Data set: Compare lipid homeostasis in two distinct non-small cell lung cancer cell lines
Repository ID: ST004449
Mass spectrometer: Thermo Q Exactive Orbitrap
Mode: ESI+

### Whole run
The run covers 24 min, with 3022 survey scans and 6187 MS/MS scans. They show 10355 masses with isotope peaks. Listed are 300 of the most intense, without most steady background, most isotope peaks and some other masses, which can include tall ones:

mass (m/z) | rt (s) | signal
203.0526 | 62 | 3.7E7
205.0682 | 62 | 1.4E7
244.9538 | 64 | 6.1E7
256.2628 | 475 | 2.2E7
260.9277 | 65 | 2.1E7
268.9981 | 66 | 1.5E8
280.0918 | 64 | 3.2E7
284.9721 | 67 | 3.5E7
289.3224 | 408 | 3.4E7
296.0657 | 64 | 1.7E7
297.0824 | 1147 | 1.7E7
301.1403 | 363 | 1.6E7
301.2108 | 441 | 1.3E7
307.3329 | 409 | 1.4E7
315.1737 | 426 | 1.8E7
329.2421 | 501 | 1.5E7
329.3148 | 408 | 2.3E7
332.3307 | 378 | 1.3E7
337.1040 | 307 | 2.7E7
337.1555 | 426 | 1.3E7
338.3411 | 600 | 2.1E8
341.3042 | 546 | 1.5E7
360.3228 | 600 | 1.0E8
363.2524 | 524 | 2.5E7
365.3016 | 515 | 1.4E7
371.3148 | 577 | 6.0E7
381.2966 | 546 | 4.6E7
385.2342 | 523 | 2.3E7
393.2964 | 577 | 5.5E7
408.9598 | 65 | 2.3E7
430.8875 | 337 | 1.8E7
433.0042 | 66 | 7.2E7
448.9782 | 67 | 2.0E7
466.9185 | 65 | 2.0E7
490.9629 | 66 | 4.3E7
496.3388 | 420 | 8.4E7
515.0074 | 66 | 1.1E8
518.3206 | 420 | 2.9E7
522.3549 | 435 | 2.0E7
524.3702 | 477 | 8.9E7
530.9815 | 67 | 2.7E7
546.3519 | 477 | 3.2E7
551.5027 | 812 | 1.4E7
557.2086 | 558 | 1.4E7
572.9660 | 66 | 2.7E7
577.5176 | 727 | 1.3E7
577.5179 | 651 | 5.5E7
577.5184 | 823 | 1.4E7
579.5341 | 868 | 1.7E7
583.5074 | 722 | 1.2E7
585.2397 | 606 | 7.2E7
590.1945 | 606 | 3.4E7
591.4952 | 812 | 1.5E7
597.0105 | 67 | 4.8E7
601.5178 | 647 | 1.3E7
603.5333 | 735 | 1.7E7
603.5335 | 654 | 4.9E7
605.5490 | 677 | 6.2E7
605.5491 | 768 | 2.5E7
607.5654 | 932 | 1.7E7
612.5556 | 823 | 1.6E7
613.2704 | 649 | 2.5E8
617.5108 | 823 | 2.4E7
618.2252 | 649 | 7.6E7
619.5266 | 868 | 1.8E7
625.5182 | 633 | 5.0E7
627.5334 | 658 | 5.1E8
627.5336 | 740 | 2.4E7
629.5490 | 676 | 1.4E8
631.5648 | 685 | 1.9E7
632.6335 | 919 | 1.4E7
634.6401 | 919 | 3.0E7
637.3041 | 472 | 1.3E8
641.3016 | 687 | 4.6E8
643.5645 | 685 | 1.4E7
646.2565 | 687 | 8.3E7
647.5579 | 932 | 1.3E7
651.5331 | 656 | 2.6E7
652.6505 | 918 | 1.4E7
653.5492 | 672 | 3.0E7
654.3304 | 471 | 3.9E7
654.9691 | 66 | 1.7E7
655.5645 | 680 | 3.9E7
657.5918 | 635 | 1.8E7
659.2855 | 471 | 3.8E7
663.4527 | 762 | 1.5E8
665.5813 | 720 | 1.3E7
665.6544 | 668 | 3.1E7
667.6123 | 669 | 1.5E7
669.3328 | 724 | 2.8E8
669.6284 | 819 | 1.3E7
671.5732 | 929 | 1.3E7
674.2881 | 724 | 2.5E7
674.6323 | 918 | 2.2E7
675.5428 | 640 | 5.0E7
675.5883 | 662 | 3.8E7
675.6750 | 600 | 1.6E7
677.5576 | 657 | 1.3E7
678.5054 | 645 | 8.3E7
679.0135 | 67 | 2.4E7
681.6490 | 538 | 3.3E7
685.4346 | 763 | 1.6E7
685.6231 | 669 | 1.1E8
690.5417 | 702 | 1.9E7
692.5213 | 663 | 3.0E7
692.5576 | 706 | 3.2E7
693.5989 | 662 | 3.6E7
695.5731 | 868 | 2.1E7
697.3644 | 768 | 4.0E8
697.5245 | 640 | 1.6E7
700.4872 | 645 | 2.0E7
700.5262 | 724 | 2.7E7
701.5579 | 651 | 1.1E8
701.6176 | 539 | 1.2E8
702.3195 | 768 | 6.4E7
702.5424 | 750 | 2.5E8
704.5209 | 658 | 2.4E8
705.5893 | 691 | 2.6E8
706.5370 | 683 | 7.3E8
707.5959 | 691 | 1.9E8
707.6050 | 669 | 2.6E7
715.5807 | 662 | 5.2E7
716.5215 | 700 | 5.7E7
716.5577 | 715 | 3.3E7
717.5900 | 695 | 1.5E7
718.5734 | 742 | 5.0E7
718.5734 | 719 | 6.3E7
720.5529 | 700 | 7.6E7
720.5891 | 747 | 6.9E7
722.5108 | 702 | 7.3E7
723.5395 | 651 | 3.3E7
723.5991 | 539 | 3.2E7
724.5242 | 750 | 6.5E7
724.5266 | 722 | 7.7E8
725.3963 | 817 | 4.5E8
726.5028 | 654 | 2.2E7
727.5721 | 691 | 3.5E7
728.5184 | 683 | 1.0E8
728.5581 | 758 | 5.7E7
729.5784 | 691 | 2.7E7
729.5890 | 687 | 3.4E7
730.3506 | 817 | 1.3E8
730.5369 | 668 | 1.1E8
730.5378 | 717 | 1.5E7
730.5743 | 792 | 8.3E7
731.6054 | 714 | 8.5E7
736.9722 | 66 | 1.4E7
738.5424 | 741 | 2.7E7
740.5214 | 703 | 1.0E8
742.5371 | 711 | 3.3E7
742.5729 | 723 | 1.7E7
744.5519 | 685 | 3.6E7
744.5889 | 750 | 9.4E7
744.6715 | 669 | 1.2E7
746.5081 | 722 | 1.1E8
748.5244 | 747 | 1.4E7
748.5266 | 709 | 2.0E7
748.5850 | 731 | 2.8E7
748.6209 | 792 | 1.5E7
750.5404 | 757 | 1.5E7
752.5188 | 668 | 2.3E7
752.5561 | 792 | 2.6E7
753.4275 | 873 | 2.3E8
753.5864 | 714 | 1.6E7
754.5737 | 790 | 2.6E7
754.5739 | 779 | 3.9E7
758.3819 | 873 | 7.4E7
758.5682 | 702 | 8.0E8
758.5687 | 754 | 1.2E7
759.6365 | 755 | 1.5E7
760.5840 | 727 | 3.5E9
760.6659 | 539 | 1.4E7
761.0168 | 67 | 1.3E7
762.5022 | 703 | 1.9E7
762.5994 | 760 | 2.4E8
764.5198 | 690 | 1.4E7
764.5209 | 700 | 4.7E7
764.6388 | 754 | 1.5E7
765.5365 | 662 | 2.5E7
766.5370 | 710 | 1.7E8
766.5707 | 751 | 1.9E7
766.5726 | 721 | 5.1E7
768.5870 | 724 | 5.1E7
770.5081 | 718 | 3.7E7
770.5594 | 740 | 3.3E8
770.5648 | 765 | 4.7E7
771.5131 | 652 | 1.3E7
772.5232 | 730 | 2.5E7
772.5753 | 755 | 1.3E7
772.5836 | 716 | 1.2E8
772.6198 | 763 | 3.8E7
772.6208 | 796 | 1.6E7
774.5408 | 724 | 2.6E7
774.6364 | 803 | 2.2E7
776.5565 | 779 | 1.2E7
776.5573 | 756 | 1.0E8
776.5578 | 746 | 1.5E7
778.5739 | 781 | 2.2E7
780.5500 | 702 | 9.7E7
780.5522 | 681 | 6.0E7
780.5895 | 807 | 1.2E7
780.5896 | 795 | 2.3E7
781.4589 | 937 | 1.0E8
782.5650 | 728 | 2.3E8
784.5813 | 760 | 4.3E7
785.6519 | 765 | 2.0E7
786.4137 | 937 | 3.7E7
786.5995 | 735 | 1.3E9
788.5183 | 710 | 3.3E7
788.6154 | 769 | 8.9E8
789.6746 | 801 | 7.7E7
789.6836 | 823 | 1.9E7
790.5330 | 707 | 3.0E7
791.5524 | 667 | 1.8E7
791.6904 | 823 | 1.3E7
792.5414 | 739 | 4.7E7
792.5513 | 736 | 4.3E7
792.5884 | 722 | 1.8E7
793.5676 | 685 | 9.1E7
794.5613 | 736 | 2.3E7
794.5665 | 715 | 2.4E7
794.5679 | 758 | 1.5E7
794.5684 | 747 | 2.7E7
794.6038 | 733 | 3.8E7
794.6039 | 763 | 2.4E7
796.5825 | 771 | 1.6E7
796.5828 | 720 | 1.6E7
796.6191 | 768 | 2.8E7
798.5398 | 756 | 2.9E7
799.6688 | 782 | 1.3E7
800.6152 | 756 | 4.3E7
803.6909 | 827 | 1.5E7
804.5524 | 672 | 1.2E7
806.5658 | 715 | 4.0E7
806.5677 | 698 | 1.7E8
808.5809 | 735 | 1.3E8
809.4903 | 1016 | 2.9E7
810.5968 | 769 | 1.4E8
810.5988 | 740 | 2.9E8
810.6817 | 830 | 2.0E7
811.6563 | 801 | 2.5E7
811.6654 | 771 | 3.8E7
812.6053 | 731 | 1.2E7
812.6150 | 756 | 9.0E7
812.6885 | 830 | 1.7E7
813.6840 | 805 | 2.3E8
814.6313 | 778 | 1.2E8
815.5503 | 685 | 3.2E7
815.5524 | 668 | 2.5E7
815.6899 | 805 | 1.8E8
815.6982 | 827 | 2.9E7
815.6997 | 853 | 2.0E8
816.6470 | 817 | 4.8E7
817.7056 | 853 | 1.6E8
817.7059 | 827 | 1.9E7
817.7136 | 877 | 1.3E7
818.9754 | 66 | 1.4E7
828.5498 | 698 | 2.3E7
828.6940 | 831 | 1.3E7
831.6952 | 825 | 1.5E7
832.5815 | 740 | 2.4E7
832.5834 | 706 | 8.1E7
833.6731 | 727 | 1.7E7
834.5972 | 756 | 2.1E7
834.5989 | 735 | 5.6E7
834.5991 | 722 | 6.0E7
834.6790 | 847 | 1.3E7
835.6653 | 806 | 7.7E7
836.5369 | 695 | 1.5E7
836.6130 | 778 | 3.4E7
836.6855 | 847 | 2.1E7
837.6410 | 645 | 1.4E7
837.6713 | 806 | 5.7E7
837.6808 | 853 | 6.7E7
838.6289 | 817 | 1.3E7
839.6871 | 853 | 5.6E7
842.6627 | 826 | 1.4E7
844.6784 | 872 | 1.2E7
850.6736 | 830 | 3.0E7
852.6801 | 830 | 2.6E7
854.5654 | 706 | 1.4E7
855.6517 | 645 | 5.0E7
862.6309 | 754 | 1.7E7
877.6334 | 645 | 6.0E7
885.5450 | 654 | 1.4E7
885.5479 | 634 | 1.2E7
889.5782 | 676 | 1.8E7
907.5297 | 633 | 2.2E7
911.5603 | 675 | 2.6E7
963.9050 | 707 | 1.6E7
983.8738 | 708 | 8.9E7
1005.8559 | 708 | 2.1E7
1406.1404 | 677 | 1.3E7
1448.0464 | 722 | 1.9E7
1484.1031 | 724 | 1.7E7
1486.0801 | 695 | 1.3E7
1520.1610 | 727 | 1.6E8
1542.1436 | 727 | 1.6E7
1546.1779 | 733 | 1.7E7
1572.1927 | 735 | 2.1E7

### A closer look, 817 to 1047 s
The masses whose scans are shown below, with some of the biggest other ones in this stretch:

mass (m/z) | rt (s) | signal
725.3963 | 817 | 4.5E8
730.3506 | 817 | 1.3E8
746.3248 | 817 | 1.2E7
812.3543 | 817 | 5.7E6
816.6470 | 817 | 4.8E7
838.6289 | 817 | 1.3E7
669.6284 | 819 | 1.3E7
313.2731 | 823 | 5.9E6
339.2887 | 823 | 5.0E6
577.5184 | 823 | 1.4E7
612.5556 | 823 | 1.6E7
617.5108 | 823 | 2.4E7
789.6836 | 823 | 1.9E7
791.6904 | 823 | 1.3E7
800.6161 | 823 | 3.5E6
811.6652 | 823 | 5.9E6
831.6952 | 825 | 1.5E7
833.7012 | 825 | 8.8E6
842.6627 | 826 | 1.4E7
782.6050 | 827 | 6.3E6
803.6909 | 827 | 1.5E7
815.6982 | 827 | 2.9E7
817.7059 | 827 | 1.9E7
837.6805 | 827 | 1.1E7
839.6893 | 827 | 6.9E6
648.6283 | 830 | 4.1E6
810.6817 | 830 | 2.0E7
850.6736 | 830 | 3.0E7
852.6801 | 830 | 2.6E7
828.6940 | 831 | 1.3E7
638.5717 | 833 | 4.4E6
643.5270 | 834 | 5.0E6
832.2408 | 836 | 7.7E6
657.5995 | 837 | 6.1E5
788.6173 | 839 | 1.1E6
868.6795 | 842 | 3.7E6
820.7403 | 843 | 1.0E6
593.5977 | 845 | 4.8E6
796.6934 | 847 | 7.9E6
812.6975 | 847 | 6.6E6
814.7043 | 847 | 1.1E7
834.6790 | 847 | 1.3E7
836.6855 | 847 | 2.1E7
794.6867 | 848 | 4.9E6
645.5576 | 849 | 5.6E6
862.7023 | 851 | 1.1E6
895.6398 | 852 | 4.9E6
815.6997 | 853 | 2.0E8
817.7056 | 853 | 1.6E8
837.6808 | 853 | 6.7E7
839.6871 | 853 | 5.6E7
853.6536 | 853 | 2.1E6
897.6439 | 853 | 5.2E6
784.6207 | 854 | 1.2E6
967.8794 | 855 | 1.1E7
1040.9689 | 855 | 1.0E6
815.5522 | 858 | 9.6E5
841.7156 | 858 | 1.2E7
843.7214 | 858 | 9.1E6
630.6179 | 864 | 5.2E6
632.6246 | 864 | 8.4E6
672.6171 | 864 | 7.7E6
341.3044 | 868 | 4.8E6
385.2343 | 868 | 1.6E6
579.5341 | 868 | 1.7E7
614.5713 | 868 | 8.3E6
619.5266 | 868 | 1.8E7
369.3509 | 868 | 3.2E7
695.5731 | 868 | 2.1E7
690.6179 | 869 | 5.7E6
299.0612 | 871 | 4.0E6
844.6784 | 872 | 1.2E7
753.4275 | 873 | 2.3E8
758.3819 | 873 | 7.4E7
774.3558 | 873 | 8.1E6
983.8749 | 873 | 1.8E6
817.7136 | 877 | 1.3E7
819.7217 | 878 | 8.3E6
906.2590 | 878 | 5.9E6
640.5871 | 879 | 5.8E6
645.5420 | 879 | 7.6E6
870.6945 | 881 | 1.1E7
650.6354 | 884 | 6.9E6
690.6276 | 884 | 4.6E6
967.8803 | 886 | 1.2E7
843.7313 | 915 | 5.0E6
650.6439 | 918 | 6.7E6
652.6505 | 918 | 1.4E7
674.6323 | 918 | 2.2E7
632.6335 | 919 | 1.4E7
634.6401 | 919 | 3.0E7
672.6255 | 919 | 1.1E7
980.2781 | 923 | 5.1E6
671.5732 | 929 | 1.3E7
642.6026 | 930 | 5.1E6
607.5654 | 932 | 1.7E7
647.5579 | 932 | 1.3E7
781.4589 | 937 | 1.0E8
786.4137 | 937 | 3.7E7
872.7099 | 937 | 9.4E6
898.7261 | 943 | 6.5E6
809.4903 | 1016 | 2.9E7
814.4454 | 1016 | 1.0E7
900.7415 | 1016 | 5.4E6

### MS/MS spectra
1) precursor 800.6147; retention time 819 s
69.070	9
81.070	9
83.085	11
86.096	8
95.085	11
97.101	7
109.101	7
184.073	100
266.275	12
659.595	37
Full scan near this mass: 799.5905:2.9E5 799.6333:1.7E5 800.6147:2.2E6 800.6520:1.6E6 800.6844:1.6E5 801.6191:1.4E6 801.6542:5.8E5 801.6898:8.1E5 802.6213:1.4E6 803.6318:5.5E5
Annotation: Composition C45H87NO8P+; not identified further. Likely class: Glycerophospholipids.
Annotated peaks:
  69.070: C5H9+
  81.070: C6H9+
  83.085: C6H11+
  86.096: C5H12N+
  95.085: C7H11+
  97.101: C7H13+
  109.101: C8H13+
  184.073: C5H15NO4P+
  659.595: C43H79O4+

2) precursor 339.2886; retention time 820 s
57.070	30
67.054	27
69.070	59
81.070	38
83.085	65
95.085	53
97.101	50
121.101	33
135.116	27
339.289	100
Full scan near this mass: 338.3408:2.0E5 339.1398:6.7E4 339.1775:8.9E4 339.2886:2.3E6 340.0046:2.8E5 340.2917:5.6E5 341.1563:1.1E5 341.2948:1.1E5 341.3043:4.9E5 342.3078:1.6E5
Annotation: Composition C21H39O3+; not identified further. Likely class: Glycerolipids.
Annotated peaks:
  57.070: C4H9+
  67.054: C5H7+
  69.070: C5H9+
  81.070: C6H9+
  83.085: C6H11+
  95.085: C7H11+
  97.101: C7H13+
  121.101: C9H13+
  135.116: C10H15+
  339.289: precursor

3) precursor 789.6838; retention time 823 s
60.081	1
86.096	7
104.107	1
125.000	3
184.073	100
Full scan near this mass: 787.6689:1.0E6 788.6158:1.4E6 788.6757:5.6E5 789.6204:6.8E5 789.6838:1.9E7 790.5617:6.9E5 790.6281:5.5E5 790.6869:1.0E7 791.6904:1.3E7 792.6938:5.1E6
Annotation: sphingomyelin; SM 40:0;O2; C45H93N2O6P; [M+H]+.
Annotated peaks:
  86.096: C5H12N+
  184.073: C5H15NO4P+

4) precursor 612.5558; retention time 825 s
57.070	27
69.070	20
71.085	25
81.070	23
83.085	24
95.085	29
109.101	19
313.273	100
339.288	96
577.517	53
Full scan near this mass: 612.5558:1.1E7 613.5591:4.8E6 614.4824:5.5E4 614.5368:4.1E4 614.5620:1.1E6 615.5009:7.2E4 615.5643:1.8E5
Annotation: diacylglycerol; DG 16:0_18:1; C37H70O5; [M+NH4]+.
Annotated peaks:
  57.070: C4H9+
  69.070: C5H9+
  71.085: C5H11+
  81.070: C6H9+
  83.085: C6H11+
  95.085: C7H11+
  109.101: C8H13+
  313.273: C19H37O3+
  339.288: C21H39O3+
  577.517: C37H69O4+

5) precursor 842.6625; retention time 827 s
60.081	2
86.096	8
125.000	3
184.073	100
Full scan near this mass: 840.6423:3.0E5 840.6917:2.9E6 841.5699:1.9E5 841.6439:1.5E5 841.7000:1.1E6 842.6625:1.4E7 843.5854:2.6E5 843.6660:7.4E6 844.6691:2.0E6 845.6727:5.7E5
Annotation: C48H93NO8P+; most likely C48H92NO8P as [M+H]+. No structure assigned. Likely class: Glycerophospholipids.
Annotated peaks:
  86.096: C5H12N+
  184.073: C5H15NO4P+

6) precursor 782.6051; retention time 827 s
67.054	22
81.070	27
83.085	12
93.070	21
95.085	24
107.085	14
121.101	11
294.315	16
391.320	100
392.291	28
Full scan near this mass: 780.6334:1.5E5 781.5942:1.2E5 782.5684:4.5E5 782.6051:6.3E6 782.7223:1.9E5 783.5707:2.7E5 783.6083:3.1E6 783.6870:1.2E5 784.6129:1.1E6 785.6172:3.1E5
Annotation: Composition C45H85NO7P+; not identified further. Likely class: Glycerophospholipids.
Annotated peaks:
  67.054: C5H7+
  81.070: C6H9+
  83.085: C6H11+
  93.070: C7H9+
  95.085: C7H11+
  107.085: C8H11+
  121.101: C9H13+
  294.315: C20H40N+
  391.320: C25H43O3+
  392.291: C20H43NO4P+

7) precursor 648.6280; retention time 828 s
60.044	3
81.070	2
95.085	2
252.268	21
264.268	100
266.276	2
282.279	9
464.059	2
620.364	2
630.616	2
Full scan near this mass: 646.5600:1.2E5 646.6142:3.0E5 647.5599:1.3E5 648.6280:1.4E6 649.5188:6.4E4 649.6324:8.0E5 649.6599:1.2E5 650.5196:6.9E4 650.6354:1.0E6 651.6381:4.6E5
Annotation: Cer 18:1;O2/24:1, C42H81NO3, [M+H]+; ceramide by its class-specific fragments. Double-bond positions are not determined.
Annotated peaks:
  252.268: C17H34N+
  264.268: C18H34N+
  282.279: C18H36NO+

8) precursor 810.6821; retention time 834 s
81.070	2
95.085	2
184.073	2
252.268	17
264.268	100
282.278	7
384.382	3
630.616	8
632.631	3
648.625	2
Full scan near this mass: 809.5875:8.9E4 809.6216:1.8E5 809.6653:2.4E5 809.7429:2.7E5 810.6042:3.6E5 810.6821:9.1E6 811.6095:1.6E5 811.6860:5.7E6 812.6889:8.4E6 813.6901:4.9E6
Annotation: Lipid: HexCer 18:1;O2/24:1 (C48H91NO8, [M+H]+).
Annotated peaks:
  252.268: C17H34N+
  264.268: C18H34N+
  282.278: C18H36NO+
  630.616: C42H80NO2+

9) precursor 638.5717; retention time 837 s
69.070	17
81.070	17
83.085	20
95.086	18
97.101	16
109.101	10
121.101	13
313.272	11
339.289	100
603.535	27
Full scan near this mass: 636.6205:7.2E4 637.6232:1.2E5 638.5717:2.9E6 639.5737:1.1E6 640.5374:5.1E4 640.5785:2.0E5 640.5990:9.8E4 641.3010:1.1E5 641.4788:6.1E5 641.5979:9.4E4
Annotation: [M+NH4]+ of DG 18:1_18:1, C39H72O5 (rule-based lipid annotation). Chain lengths come from the fragments; sn-positions and double-bond positions are open.
Annotated peaks:
  69.070: C5H9+
  81.070: C6H9+
  83.085: C6H11+
  95.086: C7H11+
  97.101: C7H13+
  109.101: C8H13+
  121.101: C9H13+
  313.272: C19H37O3+
  339.289: C21H39O3+
  603.535: C39H71O4+

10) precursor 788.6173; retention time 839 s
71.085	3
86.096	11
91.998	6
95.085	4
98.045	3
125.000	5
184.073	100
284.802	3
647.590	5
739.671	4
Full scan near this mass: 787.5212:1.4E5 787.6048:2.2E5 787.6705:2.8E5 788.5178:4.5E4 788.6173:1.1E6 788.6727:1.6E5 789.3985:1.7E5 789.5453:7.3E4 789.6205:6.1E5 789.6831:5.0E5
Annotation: Composition C44H87NO8P+; not identified further. Likely class: Glycerophospholipids.
Annotated peaks:
  86.096: C5H12N+
  91.998: CH2NO4+
  95.085: C7H11+
  125.000: C2H6O4P+
  184.073: C5H15NO4P+

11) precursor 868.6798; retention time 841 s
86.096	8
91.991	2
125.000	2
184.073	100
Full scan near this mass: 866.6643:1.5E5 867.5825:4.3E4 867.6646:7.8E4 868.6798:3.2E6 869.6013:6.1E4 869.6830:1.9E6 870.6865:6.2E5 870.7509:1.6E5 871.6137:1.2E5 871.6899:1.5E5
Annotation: C50H95NO8P+; most likely C50H94NO8P as [M+H]+. No structure assigned. Likely class: Glycerophospholipids.
Annotated peaks:
  86.096: C5H12N+
  184.073: C5H15NO4P+

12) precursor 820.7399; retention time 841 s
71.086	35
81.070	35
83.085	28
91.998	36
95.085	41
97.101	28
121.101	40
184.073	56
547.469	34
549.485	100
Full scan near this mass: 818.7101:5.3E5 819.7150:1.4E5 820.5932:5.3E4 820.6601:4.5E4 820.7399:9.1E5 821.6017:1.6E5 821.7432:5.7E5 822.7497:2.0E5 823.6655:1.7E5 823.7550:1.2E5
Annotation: The ion is best explained as C51H98NO6+.
Annotated peaks:
  71.086: C5H11+
  81.070: C6H9+
  83.085: C6H11+
  91.998: CH2NO4+
  95.085: C7H11+
  97.101: C7H13+
  121.101: C9H13+
  549.485: C35H65O4+

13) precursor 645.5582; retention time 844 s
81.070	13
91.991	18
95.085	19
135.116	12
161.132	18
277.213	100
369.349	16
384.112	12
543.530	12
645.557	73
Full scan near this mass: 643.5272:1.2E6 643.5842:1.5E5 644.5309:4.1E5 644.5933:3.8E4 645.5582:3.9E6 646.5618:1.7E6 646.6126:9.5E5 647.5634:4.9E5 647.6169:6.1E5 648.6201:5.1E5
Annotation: Low-mass fragments fit 161.132 C12H17+, 135.116 C10H15+, 95.085 C7H11+, 81.070 C6H9+.

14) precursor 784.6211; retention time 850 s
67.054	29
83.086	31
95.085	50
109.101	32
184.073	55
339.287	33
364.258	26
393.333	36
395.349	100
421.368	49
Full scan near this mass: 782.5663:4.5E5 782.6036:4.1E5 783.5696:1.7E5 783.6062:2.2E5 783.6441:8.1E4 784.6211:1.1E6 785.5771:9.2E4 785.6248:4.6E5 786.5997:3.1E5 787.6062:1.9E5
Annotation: Composition C45H87NO7P+; not identified further.

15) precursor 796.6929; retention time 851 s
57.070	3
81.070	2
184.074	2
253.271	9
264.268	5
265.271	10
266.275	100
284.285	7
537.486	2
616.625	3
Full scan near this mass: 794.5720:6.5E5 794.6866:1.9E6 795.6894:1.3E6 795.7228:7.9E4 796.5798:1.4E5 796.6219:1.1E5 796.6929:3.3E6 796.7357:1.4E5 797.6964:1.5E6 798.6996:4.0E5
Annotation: Tentative composition C48H92NO7+. What was isolated is the M+2 isotope of that ion.

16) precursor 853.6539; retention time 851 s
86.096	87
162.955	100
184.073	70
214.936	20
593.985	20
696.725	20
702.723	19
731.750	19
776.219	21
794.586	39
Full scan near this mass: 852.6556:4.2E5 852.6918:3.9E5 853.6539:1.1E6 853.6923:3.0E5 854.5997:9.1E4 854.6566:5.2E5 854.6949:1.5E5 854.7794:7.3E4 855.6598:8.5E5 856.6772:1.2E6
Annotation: Probably SM 42:1;O2, C47H95N2O6P, as [M+K]+. This ion alone may not settle the call.
Annotated peaks:
  86.096: C5H12N+
  162.955: C2H5KO4P+

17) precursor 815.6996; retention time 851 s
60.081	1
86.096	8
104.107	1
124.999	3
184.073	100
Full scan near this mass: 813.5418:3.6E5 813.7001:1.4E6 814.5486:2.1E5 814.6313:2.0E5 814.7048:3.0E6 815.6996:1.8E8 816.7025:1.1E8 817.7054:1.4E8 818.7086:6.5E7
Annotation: Comes out with scan 16, and together they fit one molecule, C47H95N2O6P, as [M+K]+ there and [M+H]+ here. [M+H]+ of SM 42:1;O2, C47H95N2O6P (rule-based lipid annotation).
Annotated peaks:
  86.096: C5H12N+
  184.073: C5H15NO4P+

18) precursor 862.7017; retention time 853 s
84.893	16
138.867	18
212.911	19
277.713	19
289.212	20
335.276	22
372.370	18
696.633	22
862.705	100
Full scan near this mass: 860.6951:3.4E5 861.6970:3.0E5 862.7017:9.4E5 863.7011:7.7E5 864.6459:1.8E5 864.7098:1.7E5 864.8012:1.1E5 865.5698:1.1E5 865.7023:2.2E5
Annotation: Tentative composition C50H98NNaO6P+. This ion alone may not settle the call.

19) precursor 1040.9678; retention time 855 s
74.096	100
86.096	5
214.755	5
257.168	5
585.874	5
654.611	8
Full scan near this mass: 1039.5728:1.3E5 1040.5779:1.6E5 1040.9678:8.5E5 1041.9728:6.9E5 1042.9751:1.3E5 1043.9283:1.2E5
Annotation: Low-mass fragments fit 86.096 C5H12N+, 74.096 C4H12N+.

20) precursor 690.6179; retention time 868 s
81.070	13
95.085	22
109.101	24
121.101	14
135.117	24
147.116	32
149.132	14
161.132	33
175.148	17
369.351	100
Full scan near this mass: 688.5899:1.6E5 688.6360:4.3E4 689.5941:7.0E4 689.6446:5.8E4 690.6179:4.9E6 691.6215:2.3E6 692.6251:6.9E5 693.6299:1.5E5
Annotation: Level 3: CE 20:4 | C47H76O2 | [M+NH4]+.
Annotated peaks:
  81.070: C6H9+
  95.085: C7H11+
  109.101: C8H13+
  121.101: C9H13+
  135.117: C10H15+
  147.116: C11H15+
  149.132: C11H17+
  161.132: C12H17+
  175.148: C13H19+
  369.351: C27H45+

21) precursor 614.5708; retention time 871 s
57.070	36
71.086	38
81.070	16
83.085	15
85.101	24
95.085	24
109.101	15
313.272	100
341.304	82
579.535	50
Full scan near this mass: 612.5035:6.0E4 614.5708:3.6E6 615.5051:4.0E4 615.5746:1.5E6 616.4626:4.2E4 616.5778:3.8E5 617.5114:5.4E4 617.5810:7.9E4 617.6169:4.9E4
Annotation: DG 16:0_18:0, C37H72O5, [M+NH4]+; diacylglycerol by its class-specific fragments. Branching and the place of the chain on the backbone are not determined.
Annotated peaks:
  57.070: C4H9+
  71.086: C5H11+
  81.070: C6H9+
  83.085: C6H11+
  85.101: C6H13+
  95.085: C7H11+
  109.101: C8H13+
  313.272: C19H37O3+
  341.304: C21H41O3+
  579.535: C37H71O4+

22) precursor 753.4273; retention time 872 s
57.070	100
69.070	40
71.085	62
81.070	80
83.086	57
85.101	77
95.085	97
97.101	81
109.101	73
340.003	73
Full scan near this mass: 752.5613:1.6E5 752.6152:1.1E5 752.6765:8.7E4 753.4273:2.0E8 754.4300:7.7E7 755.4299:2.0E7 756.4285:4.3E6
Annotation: Low-mass fragments fit 109.101 C8H13+, 97.101 C7H13+, 95.085 C7H11+, 85.101 C6H13+, 83.086 C6H11+, 81.070 C6H9+, 71.085 C5H11+, 69.070 C5H9+, 57.070 C4H9+.

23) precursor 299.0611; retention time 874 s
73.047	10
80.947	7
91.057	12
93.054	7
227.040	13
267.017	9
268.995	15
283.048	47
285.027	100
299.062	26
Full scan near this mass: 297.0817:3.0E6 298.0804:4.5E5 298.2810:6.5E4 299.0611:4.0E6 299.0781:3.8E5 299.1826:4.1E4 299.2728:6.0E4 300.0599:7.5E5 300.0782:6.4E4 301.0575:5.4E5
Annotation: Low-mass fragments fit 93.054 C3H9O3+.

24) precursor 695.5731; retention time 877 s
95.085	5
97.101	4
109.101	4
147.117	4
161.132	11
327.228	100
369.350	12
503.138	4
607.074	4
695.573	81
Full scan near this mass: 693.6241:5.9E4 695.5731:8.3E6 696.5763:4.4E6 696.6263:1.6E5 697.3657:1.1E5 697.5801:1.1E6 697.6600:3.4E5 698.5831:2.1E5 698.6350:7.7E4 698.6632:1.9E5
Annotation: Appears at about the same time as scan 20, and together they fit one molecule, C47H76O2, as [M+NH4]+ there and [M+Na]+ here. Probably CE 20:4, C47H76O2, as [M+Na]+.
Annotated peaks:
  95.085: C7H11+
  109.101: C8H13+
  147.117: C11H15+
  161.132: C12H17+
  327.228: C20H32NaO2+
  369.350: C27H45+
  695.573: precursor

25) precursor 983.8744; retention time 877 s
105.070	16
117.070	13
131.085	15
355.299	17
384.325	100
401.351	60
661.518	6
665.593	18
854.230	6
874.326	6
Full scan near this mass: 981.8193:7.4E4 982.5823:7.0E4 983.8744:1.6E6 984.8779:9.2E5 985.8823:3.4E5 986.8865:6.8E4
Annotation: Low-mass fragments fit 131.085 C10H11+, 117.070 C9H9+, 105.070 C8H9+.

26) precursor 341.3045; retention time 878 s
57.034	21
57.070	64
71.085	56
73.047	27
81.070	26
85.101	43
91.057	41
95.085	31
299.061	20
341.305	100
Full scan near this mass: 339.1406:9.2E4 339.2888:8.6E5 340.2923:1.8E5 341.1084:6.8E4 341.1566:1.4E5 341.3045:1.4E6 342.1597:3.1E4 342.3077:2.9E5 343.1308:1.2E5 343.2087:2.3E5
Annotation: Appears at about the same time as scan 21, which has this ion among its fragments, so it may be a piece formed before the scan. From this scan alone: Probably MG 18:0, C21H42O4, as [M+H-H2O]+.
Annotated peaks:
  57.034: C3H5O+
  57.070: C4H9+
  71.085: C5H11+
  81.070: C6H9+
  85.101: C6H13+
  95.085: C7H11+
  341.305: precursor

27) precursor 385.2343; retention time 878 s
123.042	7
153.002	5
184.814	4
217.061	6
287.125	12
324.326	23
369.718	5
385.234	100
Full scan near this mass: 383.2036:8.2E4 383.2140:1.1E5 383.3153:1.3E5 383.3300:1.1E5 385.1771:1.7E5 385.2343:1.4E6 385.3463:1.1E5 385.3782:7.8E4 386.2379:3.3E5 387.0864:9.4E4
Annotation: Tentative composition C22H34NaO4+.

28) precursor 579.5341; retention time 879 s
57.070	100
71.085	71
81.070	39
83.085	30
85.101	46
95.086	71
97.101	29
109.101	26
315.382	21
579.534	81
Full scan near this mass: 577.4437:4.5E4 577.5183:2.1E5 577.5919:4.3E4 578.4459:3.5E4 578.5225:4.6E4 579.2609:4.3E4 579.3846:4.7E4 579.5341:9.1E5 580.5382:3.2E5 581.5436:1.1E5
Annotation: Elutes with scan 21, and the two masses fit one molecule, C37H72O5, as [M+NH4]+ there and [M+H-H2O]+ here. That would make the ion C37H71O4+.
Annotated peaks:
  57.070: C4H9+
  71.085: C5H11+
  81.070: C6H9+
  83.085: C6H11+
  85.101: C6H13+
  95.086: C7H11+
  97.101: C7H13+
  109.101: C8H13+
  579.534: precursor

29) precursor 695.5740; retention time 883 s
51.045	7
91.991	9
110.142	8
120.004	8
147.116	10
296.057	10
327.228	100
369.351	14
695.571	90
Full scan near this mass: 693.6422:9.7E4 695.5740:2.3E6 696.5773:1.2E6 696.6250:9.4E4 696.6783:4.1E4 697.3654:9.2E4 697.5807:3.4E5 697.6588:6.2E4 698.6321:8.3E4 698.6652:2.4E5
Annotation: This mass peaks at the same time as that of scan 20, and the two masses fit one molecule, C47H76O2, as [M+NH4]+ there and [M+Na]+ here. Probably CE 20:4, C47H76O2, as [M+Na]+.
Annotated peaks:
  147.116: C11H15+
  327.228: C20H32NaO2+
  369.351: C27H45+
  695.571: precursor

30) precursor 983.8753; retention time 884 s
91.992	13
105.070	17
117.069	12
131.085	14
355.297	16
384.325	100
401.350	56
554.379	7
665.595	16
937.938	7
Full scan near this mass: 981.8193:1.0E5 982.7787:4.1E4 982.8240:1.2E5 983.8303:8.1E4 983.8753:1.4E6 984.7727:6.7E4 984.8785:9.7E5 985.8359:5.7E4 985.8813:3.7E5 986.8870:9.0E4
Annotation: Low-mass fragments fit 131.085 C10H11+, 117.069 C9H9+, 105.070 C8H9+.

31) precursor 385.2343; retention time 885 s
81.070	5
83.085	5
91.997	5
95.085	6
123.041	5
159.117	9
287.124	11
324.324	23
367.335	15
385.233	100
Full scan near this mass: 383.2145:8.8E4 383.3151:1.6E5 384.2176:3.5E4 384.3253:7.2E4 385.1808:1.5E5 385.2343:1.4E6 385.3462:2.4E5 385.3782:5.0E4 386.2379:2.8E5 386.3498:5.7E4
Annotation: C22H34NaO4+; most likely C22H34O4 as [M+Na]+. No structure assigned.

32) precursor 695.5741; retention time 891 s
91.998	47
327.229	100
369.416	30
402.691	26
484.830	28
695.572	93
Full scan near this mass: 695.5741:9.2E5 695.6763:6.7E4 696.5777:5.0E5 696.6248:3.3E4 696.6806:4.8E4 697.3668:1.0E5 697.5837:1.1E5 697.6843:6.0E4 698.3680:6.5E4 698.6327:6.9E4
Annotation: This mass peaks at the same time as that of scan 20, and the two masses fit one molecule, C47H76O2, as [M+NH4]+ there and [M+Na]+ here. The ion is then C47H76NaO2+.

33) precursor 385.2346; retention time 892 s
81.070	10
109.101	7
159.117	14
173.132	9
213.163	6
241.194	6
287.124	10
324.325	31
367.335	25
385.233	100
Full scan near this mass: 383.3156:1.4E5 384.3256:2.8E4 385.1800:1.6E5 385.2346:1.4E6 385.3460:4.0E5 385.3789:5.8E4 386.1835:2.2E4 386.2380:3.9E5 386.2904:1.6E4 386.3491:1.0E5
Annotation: Composition C22H34NaO4+; not identified further. This scan alone may not settle the call.
Annotated peaks:
  81.070: C6H9+
  109.101: C8H13+
  159.117: C12H15+
  173.132: C13H17+
  213.163: C16H21+
  241.194: C18H25+
  287.124: C15H20NaO4+
  385.233: precursor

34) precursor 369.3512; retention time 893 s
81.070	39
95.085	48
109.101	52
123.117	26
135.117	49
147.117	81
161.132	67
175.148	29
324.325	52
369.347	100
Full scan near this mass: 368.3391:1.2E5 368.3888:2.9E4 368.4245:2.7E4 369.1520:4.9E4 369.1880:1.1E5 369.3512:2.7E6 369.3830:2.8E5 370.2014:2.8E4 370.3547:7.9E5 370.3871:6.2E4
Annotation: Low-mass fragments fit 161.132 C12H17+, 147.117 C11H15+, 135.117 C10H15+, 123.117 C9H15+, 109.101 C8H13+, 95.085 C7H11+, 81.070 C6H9+.

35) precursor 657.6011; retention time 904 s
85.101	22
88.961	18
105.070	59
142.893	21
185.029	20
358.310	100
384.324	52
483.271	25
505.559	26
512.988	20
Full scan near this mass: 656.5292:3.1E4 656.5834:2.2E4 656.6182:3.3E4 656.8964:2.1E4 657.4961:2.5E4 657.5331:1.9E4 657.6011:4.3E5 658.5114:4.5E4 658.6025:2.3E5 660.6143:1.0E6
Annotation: Low-mass fragments fit 105.070 C8H9+, 85.101 C6H13+.

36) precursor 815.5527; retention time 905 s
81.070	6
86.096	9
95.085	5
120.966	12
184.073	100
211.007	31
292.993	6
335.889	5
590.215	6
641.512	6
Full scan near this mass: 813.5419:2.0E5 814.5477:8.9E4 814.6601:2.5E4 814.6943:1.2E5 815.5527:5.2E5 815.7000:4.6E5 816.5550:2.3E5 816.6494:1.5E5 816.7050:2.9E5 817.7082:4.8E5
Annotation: Tentative composition C43H80N2O10P+.
Annotated peaks:
  81.070: C6H9+
  86.096: C5H12N+
  95.085: C7H11+
  184.073: C5H15NO4P+

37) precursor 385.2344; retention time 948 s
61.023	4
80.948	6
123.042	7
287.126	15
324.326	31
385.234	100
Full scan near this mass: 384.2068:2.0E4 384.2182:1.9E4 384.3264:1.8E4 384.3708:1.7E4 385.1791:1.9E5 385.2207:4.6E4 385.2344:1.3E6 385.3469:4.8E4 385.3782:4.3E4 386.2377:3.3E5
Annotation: Tentative composition C22H34NaO4+. This scan alone may not settle the call.

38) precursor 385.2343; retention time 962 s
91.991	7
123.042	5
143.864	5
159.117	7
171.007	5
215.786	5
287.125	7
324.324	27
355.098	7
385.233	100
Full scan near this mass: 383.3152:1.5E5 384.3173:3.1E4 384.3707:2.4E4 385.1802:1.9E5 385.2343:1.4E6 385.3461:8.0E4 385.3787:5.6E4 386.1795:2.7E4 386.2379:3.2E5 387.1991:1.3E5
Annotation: Tentative composition C22H34NaO4+. This scan alone may not settle the call.

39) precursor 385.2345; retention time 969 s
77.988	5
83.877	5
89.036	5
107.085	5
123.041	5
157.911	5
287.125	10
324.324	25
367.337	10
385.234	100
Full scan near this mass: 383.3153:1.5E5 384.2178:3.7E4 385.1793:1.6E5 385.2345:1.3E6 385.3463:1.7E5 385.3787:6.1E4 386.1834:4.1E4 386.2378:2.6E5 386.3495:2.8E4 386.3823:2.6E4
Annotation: Tentative composition C22H34NaO4+. This scan alone may not settle the call.

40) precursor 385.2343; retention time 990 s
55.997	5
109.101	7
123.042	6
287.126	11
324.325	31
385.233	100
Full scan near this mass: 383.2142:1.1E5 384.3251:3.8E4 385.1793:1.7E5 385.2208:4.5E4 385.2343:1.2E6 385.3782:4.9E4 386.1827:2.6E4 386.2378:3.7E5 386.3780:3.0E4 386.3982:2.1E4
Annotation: Tentative composition C22H34NaO4+.

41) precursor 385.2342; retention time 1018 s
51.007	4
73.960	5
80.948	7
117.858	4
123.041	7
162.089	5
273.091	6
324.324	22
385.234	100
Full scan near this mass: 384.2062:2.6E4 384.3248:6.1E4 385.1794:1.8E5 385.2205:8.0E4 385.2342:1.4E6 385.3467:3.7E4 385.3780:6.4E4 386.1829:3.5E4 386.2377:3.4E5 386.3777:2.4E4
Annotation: Tentative composition C22H34NaO4+. This scan alone may not settle the call.

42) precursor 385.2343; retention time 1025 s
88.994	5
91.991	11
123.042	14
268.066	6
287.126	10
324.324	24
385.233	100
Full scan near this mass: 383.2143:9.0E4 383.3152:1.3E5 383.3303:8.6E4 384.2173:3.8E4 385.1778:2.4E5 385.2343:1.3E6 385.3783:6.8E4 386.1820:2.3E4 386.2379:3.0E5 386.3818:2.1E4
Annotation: Tentative composition C22H34NaO4+. This scan alone may not settle the call.

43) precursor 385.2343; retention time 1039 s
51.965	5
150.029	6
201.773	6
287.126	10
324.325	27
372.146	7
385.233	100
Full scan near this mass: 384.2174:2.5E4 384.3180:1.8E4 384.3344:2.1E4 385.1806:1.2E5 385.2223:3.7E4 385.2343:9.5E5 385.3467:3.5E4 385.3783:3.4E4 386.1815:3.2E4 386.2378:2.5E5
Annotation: Tentative composition C22H34NaO4+. This scan alone may not settle the call.

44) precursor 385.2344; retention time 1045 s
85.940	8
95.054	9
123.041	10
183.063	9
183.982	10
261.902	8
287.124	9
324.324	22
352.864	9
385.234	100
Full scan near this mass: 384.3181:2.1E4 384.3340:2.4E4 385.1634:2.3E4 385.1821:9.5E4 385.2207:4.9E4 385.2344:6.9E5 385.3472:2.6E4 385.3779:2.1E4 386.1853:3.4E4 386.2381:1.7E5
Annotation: Tentative composition C22H34NaO4+.

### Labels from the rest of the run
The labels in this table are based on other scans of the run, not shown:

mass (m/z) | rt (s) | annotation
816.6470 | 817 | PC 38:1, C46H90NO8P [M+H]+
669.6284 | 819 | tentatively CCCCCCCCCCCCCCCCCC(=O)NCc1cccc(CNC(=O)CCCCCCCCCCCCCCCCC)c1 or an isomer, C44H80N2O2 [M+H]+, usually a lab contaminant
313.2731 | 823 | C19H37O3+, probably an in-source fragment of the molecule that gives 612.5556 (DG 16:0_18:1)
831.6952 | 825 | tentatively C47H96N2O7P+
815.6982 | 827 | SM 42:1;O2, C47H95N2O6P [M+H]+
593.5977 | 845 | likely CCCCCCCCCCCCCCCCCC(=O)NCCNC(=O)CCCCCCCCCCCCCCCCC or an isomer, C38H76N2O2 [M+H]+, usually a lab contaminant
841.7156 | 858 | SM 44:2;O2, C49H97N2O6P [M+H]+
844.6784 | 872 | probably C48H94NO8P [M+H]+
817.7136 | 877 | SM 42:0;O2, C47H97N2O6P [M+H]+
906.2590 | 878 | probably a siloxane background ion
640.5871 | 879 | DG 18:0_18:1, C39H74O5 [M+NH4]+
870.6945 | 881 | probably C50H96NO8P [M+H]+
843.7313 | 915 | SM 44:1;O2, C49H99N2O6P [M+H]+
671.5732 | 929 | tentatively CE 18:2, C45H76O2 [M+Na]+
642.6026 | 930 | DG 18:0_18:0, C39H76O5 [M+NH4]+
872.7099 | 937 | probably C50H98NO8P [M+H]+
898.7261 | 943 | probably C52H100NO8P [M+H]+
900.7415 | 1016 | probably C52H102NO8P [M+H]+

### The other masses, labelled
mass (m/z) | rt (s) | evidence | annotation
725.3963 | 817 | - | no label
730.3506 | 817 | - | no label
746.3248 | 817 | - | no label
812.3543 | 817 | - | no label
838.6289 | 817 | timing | probably [M+Na]+ of the molecule that gives 816.6470 (PC 38:1)
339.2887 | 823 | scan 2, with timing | C21H39O3+, probably an in-source fragment of the molecule that gives 612.5556 (DG 16:0_18:1)
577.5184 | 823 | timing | probably [M+H-H2O]+ of the molecule that gives 612.5556 (DG 16:0_18:1)
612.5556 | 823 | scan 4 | DG 16:0_18:1, C37H70O5 [M+NH4]+
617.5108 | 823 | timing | probably [M+Na]+ of the molecule that gives 612.5556 (DG 16:0_18:1)
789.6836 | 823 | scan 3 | SM 40:0;O2, C45H93N2O6P [M+H]+
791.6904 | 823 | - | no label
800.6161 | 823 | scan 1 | C45H87NO8P+
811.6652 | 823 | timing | probably [M+Na]+ of the molecule that gives 789.6836 (SM 40:0;O2)
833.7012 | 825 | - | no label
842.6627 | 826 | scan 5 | probably C48H92NO8P [M+H]+
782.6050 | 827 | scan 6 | C45H85NO7P+
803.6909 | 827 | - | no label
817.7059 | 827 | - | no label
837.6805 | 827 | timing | probably [M+Na]+ of the molecule that gives 815.6982 (SM 42:1;O2)
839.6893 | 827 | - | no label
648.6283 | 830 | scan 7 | Cer 18:1;O2/24:1, C42H81NO3 [M+H]+
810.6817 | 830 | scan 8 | HexCer 18:1;O2/24:1, C48H91NO8 [M+H]+
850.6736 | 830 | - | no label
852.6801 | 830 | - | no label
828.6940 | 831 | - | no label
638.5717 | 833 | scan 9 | DG 18:1_18:1, C39H72O5 [M+NH4]+
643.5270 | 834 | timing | probably [M+Na]+ of the molecule that gives 638.5717 (DG 18:1_18:1)
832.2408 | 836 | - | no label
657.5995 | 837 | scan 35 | no label
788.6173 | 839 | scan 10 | C44H87NO8P+
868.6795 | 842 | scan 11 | probably C50H94NO8P [M+H]+
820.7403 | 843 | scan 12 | C51H98NO6+
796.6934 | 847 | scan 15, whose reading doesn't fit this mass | no label
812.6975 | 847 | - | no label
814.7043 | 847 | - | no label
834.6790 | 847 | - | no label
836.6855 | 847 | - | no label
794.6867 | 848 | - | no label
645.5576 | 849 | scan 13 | no label
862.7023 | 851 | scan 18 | tentatively C50H98NNaO6P+
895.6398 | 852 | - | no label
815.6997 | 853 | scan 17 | SM 42:1;O2, C47H95N2O6P [M+H]+
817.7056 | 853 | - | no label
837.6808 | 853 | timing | probably [M+Na]+ of the molecule that gives 815.6997 (SM 42:1;O2)
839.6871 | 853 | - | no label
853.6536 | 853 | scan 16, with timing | probably [M+K]+ of the molecule that gives 815.6997 (SM 42:1;O2)
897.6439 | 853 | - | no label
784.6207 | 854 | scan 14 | probably C45H87NO7P+
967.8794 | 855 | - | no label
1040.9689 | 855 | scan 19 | no label
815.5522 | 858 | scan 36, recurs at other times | tentatively C43H80N2O10P+ (perhaps background, or a peak's tail)
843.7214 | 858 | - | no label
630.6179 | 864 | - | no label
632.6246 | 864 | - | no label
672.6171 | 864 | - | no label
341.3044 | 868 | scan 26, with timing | likely MG 18:0, C21H42O4 [M+H-H2O]+, though it may just be an in-source fragment of the molecule that gives 614.5713 (DG 16:0_18:0)
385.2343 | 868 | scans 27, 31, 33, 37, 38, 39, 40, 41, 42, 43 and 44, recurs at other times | probably C22H34O4 [M+Na]+ (perhaps background, or a peak's tail)
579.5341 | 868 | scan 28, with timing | probably [M+H-H2O]+ of the molecule that gives 614.5713 (DG 16:0_18:0)
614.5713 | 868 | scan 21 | DG 16:0_18:0, C37H72O5 [M+NH4]+
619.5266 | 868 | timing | probably [M+Na]+ of the molecule that gives 614.5713 (DG 16:0_18:0)
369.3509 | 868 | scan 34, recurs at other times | no label (perhaps background, or a peak's tail)
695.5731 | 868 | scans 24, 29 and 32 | likely CE 20:4, C47H76O2 [M+Na]+
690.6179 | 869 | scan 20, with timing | probably [M+NH4]+ of the molecule that gives 695.5731 (likely CE 20:4)
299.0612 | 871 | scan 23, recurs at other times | no label (perhaps background, or a peak's tail)
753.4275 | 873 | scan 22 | no label
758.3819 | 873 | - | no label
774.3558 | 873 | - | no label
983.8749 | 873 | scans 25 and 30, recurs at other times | no label (perhaps background, or a peak's tail)
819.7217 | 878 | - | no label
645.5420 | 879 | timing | probably [M+Na]+ of the molecule that gives 640.5871 (DG 18:0_18:1)
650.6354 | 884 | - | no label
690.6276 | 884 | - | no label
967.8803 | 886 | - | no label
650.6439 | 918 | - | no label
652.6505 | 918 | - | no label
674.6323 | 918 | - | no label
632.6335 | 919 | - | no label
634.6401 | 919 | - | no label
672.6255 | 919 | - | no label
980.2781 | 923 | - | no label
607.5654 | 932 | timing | probably [M+H-H2O]+ of the molecule that gives 642.6026 (DG 18:0_18:0)
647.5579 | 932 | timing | probably [M+Na]+ of the molecule that gives 642.6026 (DG 18:0_18:0)
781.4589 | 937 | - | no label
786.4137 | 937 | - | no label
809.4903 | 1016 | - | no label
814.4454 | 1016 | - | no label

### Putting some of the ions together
- At 817 s, 2 masses probably come from one molecule, PC 38:1 (C46H90NO8P): 816.6470 [M+H]+ and 838.6289 [M+Na]+.
- At 823 s, 2 masses probably come from one molecule, SM 40:0;O2 (C45H93N2O6P): 789.6836 [M+H]+ and 811.6652 [M+Na]+.
- At 823 s, 5 masses probably come from one molecule, DG 16:0_18:1 (C37H70O5): 612.5556 [M+NH4]+, 617.5108 [M+Na]+, 577.5184 [M+H-H2O]+, 313.2731 fragment and 339.2887 fragment.
- At 827 s, 2 masses probably come from one molecule, SM 42:1;O2 (C47H95N2O6P): 815.6982 [M+H]+ and 837.6805 [M+Na]+.
- At 833 s, 2 masses probably come from one molecule, DG 18:1_18:1 (C39H72O5): 638.5717 [M+NH4]+ and 643.5270 [M+Na]+.
- At 853 s, 3 masses probably come from one molecule, SM 42:1;O2 (C47H95N2O6P): 815.6997 [M+H]+, 837.6808 [M+Na]+ and 853.6536 [M+K]+.
- At 868 s, 3 masses probably come from one molecule, DG 16:0_18:0 (C37H72O5): 614.5713 [M+NH4]+, 619.5266 [M+Na]+ and 579.5341 [M+H-H2O]+.
- At 868 s, 2 masses probably come from one molecule, likely CE 20:4 (C47H76O2): 695.5731 [M+Na]+ and 690.6179 [M+NH4]+.
- At 879 s, 2 masses probably come from one molecule, DG 18:0_18:1 (C39H74O5): 640.5871 [M+NH4]+ and 645.5420 [M+Na]+.
- At 930 s, 3 masses probably come from one molecule, DG 18:0_18:0 (C39H76O5): 642.6026 [M+NH4]+, 647.5579 [M+Na]+ and 607.5654 [M+H-H2O]+.